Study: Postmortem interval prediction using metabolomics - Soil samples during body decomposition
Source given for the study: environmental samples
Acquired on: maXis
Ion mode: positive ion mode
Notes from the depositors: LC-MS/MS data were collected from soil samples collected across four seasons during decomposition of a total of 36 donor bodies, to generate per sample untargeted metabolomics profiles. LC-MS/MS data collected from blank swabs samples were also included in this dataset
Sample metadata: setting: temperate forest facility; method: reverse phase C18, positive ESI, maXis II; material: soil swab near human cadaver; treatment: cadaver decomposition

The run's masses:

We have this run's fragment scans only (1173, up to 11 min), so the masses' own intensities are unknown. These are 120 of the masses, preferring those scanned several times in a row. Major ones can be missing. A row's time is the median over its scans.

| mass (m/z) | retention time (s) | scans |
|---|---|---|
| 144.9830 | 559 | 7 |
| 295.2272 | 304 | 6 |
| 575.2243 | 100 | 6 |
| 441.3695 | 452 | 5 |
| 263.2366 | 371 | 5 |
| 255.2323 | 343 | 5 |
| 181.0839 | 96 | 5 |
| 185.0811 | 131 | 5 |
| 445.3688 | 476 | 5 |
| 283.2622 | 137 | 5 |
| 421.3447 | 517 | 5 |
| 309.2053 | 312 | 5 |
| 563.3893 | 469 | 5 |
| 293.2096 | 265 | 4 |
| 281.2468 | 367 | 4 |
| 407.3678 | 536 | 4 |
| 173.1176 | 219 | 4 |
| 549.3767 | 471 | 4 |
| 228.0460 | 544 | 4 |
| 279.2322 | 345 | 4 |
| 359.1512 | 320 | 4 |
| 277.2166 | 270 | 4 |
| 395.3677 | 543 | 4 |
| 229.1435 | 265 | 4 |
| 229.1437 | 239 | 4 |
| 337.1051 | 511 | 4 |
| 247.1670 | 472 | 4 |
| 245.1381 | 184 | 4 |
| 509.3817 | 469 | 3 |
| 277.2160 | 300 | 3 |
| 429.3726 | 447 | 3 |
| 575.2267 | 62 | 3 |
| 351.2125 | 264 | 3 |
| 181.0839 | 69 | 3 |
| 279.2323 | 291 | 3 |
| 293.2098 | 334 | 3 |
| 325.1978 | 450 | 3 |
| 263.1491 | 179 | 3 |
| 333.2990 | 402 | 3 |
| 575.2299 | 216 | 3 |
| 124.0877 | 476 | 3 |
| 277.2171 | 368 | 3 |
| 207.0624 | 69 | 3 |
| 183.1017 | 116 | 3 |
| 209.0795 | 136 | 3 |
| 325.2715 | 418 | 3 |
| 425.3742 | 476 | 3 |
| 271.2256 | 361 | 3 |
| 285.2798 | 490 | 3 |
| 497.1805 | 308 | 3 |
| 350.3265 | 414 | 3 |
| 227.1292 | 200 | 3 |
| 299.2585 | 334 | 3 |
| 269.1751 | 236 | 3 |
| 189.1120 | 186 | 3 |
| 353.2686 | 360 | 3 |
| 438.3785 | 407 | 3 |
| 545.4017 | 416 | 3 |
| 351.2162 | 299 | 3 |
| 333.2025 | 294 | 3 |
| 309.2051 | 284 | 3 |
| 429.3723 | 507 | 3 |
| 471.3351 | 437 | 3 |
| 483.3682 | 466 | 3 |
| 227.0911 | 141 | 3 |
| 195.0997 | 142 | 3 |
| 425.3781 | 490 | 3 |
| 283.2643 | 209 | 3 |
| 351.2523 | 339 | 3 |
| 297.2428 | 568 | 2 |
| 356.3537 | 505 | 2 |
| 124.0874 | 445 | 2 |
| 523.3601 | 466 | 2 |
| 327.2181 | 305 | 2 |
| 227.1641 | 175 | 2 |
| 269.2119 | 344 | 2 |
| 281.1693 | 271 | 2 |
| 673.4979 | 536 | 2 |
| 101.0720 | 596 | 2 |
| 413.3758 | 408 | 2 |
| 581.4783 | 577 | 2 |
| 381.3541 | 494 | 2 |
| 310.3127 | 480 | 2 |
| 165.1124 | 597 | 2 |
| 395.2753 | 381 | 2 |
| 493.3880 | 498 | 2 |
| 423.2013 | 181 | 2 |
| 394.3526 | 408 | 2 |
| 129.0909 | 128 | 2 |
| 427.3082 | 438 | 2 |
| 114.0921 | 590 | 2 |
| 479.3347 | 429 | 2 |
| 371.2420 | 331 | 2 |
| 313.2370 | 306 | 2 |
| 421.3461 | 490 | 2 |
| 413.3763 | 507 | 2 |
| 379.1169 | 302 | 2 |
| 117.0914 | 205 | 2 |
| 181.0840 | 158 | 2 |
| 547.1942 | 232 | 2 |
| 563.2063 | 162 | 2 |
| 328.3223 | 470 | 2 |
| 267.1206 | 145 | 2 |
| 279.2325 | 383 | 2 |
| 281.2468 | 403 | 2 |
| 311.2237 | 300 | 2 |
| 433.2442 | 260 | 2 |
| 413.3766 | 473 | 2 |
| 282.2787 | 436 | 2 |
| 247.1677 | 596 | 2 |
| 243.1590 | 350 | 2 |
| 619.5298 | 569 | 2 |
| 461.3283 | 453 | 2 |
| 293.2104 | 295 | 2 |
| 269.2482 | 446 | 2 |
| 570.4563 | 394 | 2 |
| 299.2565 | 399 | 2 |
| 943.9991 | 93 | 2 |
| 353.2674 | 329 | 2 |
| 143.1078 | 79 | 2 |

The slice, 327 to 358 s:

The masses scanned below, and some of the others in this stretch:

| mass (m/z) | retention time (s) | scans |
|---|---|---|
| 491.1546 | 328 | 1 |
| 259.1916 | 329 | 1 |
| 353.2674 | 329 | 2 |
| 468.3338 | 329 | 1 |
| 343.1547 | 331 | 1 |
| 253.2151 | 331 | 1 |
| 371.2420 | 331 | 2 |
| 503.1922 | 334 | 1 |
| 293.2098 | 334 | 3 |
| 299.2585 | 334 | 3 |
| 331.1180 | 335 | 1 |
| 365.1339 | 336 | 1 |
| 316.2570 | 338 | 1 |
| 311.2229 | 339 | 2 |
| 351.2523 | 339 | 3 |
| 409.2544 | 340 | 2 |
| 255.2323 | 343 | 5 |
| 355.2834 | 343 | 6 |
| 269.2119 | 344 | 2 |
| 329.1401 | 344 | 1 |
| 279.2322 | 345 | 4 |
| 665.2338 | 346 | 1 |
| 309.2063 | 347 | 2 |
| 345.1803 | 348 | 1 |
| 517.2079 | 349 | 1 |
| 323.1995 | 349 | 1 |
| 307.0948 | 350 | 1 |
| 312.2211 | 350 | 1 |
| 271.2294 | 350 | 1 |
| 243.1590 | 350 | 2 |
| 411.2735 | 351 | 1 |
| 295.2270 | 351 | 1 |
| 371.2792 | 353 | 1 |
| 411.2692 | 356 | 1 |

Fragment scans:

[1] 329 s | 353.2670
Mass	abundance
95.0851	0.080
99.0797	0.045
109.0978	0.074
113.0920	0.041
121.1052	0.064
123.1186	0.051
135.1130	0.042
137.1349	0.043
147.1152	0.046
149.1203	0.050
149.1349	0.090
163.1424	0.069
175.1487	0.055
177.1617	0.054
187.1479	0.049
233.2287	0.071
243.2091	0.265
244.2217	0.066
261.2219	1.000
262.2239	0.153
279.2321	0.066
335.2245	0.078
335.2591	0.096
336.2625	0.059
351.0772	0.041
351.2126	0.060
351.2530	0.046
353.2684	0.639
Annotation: Ion C21H37O4+, likely [M+H]+ of C21H36O4; structure open. Likely class: Fatty Acyls.
Peak formulas, by exact mass:
- m/z 353.2684 C21H37O4+ (precursor)
- m/z 335.2591 C21H35O3+ (H2O lost)
- m/z 279.2321 C18H31O2+ (C3H6O2 lost)
- m/z 261.2219 C18H29O+ (C3H8O3 lost)
- m/z 243.2091 C18H27+
- m/z 233.2287 C17H29+
- m/z 187.1479 C14H19+
- m/z 177.1617 C13H21+
- m/z 175.1487 C13H19+
- m/z 147.1152 C11H15+
- m/z 123.1186 C9H15+
- m/z 99.0797 C6H11O+
- m/z 95.0851 C7H11+

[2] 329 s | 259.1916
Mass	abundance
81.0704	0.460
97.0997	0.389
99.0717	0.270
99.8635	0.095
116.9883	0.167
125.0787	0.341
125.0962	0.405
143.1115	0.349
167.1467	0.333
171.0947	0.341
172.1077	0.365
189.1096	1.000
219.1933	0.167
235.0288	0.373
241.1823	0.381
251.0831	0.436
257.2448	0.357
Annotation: Mass differences fit H2O to 241.1823. Low-mass fragments fit 97.0997 C7H13+, 81.0704 C6H9+.

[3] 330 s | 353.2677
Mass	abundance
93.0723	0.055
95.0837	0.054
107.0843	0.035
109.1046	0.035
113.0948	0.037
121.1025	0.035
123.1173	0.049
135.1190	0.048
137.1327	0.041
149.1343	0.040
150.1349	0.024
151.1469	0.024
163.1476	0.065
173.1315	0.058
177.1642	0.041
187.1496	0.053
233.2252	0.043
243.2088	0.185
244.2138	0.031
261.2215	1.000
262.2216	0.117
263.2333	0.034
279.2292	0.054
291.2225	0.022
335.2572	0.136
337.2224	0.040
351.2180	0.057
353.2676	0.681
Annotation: A weak lead: MG 18:3, C21H36O4, [M+H]+.
Peak formulas, by exact mass:
- m/z 353.2676 C21H37O4+ (precursor)
- m/z 335.2572 C21H35O3+ (H2O lost)
- m/z 279.2292 C18H31O2+ (C3H6O2 lost)
- m/z 261.2215 C18H29O+ (C3H8O3 lost)
- m/z 243.2088 C18H27+
- m/z 233.2252 C17H29+
- m/z 187.1496 C14H19+
- m/z 177.1642 C13H21+
- m/z 173.1315 C13H17+
- m/z 163.1476 C12H19+
- m/z 137.1327 C10H17+
- m/z 123.1173 C9H15+
- m/z 95.0837 C7H11+

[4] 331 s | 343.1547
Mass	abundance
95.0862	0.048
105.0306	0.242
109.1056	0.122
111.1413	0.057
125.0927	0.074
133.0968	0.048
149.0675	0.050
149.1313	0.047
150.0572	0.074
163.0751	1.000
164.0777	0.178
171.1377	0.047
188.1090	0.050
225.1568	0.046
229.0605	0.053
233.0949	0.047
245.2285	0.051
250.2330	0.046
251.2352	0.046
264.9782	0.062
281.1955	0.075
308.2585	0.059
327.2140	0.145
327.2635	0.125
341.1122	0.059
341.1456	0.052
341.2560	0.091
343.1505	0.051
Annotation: [M+H]+ of C20H22O5; probably Di(propylene glycol) dibenzoate, CC(COCC(C)OC(=O)c1ccccc1)OC(=O)c1ccccc1 or a near isomer.
Structure candidates for C20H22O5 [M+H]+, most likely first:
- 43% Di(propylene glycol) dibenzoate, CC(COCC(C)OC(=O)c1ccccc1)OC(=O)c1ccccc1
- 6% 2-(2-benzoyloxypropoxy)propyl benzoate, CC(COC(=O)c1ccccc1)OCC(C)OC(=O)c1ccccc1
- 4% 3-(3-benzoyloxypropoxy)propyl benzoate, O=C(OCCCOCCCOC(=O)c1ccccc1)c1ccccc1
- 47% not listed
Peak formulas, by exact mass:
- m/z 343.1505 C20H23O5+ (precursor)
- m/z 233.0949 C17H13O+
- m/z 163.0751 C10H11O2+
- m/z 149.1313 C11H17+
- m/z 95.0862 C7H11+

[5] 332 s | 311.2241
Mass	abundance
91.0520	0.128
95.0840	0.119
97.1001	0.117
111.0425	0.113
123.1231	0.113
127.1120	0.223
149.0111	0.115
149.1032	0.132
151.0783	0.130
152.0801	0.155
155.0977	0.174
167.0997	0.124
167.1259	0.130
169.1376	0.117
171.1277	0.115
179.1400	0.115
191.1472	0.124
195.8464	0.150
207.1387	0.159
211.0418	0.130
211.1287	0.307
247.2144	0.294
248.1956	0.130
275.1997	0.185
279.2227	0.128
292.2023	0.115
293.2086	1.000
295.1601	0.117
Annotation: Best ion formula, uncertain: C18H31O4+. This scan alone may not settle the call.

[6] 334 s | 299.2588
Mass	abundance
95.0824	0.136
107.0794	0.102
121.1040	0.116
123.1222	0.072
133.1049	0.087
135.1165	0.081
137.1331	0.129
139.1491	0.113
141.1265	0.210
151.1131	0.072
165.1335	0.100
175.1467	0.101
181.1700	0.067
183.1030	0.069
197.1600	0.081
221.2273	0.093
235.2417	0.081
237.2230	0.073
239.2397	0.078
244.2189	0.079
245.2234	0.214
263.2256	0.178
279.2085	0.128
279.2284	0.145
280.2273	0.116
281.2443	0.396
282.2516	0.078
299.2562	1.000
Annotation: Best ion formula, uncertain: C18H35O3+. This scan alone may not settle the call.

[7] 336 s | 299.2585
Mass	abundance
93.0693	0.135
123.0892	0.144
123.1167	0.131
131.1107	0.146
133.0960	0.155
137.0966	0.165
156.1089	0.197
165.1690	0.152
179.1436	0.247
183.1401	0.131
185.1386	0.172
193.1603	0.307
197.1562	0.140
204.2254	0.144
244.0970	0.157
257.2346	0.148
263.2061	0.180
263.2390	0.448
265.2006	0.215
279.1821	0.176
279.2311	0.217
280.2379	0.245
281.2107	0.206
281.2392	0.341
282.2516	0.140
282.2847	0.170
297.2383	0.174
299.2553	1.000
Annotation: Best ion formula, uncertain: C18H35O3+. Much of the strong signal is not assigned to this ion.

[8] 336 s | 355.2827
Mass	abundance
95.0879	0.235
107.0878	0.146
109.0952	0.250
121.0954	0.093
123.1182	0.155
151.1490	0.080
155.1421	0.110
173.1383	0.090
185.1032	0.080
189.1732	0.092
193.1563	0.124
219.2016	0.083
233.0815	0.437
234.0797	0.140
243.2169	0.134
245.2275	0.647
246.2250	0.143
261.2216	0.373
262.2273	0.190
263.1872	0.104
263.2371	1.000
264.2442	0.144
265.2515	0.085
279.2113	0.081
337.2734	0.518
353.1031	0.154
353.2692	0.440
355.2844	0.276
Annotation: Likely the lipid MG 18:2 (C21H38O4, [M+H]+).
Peak formulas, by exact mass:
- m/z 355.2844 C21H39O4+ (precursor)
- m/z 337.2734 C21H37O3+ (H2O lost)
- m/z 265.2515 C18H33O+ (C3H6O3 lost)
- m/z 263.2371 C18H31O+ (C3H8O3 lost)
- m/z 261.2216 C18H29O+
- m/z 245.2275 C18H29+
- m/z 193.1563 C13H21O+
- m/z 155.1421 C10H19O+
- m/z 151.1490 C11H19+
- m/z 123.1182 C9H15+

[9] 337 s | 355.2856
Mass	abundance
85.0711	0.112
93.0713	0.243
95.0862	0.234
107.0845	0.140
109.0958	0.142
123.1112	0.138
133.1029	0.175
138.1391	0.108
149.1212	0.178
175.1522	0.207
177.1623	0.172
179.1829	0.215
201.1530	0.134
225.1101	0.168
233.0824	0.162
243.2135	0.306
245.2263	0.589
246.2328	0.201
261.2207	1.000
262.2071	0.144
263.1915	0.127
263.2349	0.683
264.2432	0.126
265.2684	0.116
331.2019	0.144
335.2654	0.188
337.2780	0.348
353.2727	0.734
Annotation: A weak lead: MG 18:2, C21H38O4, [M+H]+.

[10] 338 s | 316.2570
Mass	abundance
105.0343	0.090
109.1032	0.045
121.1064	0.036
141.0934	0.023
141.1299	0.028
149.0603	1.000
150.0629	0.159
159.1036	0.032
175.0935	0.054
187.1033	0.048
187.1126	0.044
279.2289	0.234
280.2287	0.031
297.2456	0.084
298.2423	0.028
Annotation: Ranked ion formulas (unconfirmed): C16H34N3O3+, score 0.10.

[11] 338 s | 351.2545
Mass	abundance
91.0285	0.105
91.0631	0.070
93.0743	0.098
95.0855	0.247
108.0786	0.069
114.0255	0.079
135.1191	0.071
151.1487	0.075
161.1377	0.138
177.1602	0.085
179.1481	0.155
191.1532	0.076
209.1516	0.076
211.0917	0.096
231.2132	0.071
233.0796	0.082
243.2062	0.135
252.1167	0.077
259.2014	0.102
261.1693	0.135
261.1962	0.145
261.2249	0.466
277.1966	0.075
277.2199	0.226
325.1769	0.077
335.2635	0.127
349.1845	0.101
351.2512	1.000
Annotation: Best ion formula, uncertain: C21H35O4+. This scan alone may not settle the call. Much of the strong signal is not assigned to this ion.

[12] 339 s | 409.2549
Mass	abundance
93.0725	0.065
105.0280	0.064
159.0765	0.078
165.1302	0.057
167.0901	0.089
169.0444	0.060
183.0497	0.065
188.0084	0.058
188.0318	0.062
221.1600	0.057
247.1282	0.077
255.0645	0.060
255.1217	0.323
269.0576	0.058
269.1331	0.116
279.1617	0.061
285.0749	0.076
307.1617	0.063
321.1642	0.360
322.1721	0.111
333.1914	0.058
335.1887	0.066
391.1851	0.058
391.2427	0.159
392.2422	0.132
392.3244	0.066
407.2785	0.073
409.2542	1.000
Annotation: Mass differences fit H2O to 391.2427.

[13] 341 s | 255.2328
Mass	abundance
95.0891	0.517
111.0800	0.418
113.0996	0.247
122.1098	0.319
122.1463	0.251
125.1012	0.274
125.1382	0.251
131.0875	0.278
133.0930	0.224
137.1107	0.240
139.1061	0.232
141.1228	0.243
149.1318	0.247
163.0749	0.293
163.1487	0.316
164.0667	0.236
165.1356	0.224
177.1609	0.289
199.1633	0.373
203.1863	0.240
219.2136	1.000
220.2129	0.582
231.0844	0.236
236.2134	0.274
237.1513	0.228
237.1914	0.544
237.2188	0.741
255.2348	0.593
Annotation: Best ion formula, uncertain: C16H31O2+. Much of the strong signal is not assigned to this ion.

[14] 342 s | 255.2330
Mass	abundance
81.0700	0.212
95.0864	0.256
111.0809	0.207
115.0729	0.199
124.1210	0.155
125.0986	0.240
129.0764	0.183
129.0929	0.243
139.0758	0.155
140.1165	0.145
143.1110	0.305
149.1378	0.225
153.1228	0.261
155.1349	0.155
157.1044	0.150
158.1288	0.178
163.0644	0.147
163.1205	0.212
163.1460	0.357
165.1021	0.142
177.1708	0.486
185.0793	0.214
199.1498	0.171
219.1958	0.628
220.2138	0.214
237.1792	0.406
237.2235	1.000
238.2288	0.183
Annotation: Best ion formula, uncertain: C16H31O2+. Much of the strong signal is not assigned to this ion.

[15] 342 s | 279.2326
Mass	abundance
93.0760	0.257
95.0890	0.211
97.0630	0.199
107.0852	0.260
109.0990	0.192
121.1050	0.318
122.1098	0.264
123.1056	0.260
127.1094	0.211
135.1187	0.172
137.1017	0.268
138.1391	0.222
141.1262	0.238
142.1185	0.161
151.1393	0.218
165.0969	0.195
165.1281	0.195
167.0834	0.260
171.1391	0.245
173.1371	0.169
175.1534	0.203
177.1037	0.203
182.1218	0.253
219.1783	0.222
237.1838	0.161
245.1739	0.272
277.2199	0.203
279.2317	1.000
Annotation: Best ion formula, uncertain: C18H31O2+. This scan alone may not settle the call. Much of the strong signal is not assigned to this ion.

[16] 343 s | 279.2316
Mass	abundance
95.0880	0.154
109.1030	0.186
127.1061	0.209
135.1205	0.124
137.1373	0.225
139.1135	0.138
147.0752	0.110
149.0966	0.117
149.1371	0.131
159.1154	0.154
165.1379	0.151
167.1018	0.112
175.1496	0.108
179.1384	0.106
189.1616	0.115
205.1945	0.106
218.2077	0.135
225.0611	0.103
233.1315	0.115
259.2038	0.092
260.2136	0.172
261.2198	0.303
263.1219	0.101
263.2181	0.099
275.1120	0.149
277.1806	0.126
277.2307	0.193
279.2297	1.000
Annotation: Composition C18H31O2+; not identified further.

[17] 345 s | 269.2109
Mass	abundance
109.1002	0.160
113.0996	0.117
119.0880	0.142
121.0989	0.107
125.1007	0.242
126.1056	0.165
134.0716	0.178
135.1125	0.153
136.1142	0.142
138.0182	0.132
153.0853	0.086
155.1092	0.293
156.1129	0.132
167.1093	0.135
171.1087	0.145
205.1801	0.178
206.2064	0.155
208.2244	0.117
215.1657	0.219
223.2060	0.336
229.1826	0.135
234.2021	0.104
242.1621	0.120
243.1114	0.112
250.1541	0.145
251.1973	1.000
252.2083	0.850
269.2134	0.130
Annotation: Best ion formula, uncertain: C16H29O3+.

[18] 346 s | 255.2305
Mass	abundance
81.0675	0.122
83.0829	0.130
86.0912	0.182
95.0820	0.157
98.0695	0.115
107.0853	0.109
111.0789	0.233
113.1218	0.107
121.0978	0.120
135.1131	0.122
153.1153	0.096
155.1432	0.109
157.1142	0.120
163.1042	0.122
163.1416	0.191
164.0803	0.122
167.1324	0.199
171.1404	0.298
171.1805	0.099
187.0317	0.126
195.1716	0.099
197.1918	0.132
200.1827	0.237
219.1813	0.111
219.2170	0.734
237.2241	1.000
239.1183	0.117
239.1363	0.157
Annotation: Best ion formula, uncertain: C16H31O2+. Much of the strong signal is not assigned to this ion.

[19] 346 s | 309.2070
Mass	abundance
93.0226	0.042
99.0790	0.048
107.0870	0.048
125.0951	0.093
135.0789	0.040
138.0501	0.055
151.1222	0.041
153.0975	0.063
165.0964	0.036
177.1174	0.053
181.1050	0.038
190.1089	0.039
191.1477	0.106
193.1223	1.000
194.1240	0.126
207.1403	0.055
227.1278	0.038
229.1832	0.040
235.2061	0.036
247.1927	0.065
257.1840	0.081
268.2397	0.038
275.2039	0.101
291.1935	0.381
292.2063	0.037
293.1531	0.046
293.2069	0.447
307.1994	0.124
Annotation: A weak lead: FA 18:4;O2, C18H28O4, [M+H]+.
Peak formulas, by exact mass:
- m/z 291.1935 C18H27O3+ (H2O lost)
- m/z 207.1403 C13H19O2+
- m/z 193.1223 C12H17O2+
- m/z 125.0951 C8H13O+
- m/z 107.0870 C8H11+
- m/z 99.0790 C6H11O+

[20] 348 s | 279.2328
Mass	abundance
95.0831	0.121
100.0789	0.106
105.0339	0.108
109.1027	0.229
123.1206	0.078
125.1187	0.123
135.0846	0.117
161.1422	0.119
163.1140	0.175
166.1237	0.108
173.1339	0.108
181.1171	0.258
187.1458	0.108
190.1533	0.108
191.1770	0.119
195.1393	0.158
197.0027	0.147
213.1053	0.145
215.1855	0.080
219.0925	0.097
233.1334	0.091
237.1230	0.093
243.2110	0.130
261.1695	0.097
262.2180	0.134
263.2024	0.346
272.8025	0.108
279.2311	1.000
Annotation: Composition C18H31O2+; not identified further. This scan alone may not settle the call.

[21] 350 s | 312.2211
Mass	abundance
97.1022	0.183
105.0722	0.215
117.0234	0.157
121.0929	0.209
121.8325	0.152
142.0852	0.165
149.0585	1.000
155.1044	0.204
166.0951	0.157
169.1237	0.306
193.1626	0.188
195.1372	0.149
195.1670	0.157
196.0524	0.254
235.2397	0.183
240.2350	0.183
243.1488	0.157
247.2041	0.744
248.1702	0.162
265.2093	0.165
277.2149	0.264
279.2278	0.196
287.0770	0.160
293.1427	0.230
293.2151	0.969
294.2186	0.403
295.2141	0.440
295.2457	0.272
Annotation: Low-mass fragments fit 97.1022 C7H13+.

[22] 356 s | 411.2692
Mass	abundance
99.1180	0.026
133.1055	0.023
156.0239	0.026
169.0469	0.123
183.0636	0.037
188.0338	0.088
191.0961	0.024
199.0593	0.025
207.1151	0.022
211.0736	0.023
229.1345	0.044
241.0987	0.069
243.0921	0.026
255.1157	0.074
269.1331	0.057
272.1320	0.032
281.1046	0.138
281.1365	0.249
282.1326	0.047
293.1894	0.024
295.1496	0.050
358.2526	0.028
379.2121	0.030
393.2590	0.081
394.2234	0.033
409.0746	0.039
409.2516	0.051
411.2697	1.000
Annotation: Mass differences fit H2O to 393.2590. Low-mass fragments fit 99.1180 C7H15+.

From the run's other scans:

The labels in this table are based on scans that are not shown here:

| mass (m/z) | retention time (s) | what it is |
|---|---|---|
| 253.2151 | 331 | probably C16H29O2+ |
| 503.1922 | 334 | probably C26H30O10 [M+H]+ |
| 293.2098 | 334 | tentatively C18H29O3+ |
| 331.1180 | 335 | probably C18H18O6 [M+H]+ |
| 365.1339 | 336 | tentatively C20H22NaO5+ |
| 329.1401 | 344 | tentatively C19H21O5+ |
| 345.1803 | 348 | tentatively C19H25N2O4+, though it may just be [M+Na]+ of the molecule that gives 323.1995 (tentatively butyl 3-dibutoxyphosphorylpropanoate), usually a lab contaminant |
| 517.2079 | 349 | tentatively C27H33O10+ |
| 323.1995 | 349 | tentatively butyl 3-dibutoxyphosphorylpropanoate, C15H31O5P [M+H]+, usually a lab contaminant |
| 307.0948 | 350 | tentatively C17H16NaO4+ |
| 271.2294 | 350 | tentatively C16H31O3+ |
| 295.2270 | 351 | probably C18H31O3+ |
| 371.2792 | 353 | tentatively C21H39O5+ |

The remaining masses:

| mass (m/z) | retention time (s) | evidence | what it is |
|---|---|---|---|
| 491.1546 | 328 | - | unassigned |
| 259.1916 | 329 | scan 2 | unassigned |
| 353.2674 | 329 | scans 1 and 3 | tentatively MG 18:3, C21H36O4 [M+H]+ |
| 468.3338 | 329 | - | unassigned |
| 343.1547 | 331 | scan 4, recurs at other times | likely Di(propylene glycol) dibenzoate or an isomer, C20H22O5 [M+H]+, usually a lab contaminant (perhaps background, or a peak's tail) |
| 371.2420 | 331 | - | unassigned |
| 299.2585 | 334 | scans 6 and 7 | tentatively C18H35O3+ |
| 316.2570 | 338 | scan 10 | unassigned |
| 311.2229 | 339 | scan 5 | tentatively C18H31O4+ |
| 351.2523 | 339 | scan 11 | tentatively C21H35O4+ (the spectrum may be mixed) |
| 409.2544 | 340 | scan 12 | unassigned |
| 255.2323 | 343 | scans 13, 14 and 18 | tentatively C16H31O2+ (the spectrum may be mixed) |
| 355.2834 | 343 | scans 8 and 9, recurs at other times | likely MG 18:2, C21H38O4 [M+H]+ (perhaps background, or a peak's tail) |
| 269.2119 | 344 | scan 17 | tentatively C16H29O3+ |
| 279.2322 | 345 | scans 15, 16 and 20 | tentatively C18H31O2+ (the spectrum may be mixed) |
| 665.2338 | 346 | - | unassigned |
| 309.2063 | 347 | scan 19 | tentatively FA 18:4;O2, C18H28O4 [M+H]+ |
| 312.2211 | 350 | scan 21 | unassigned |
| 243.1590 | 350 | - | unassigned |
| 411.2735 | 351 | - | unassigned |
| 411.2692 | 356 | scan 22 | unassigned |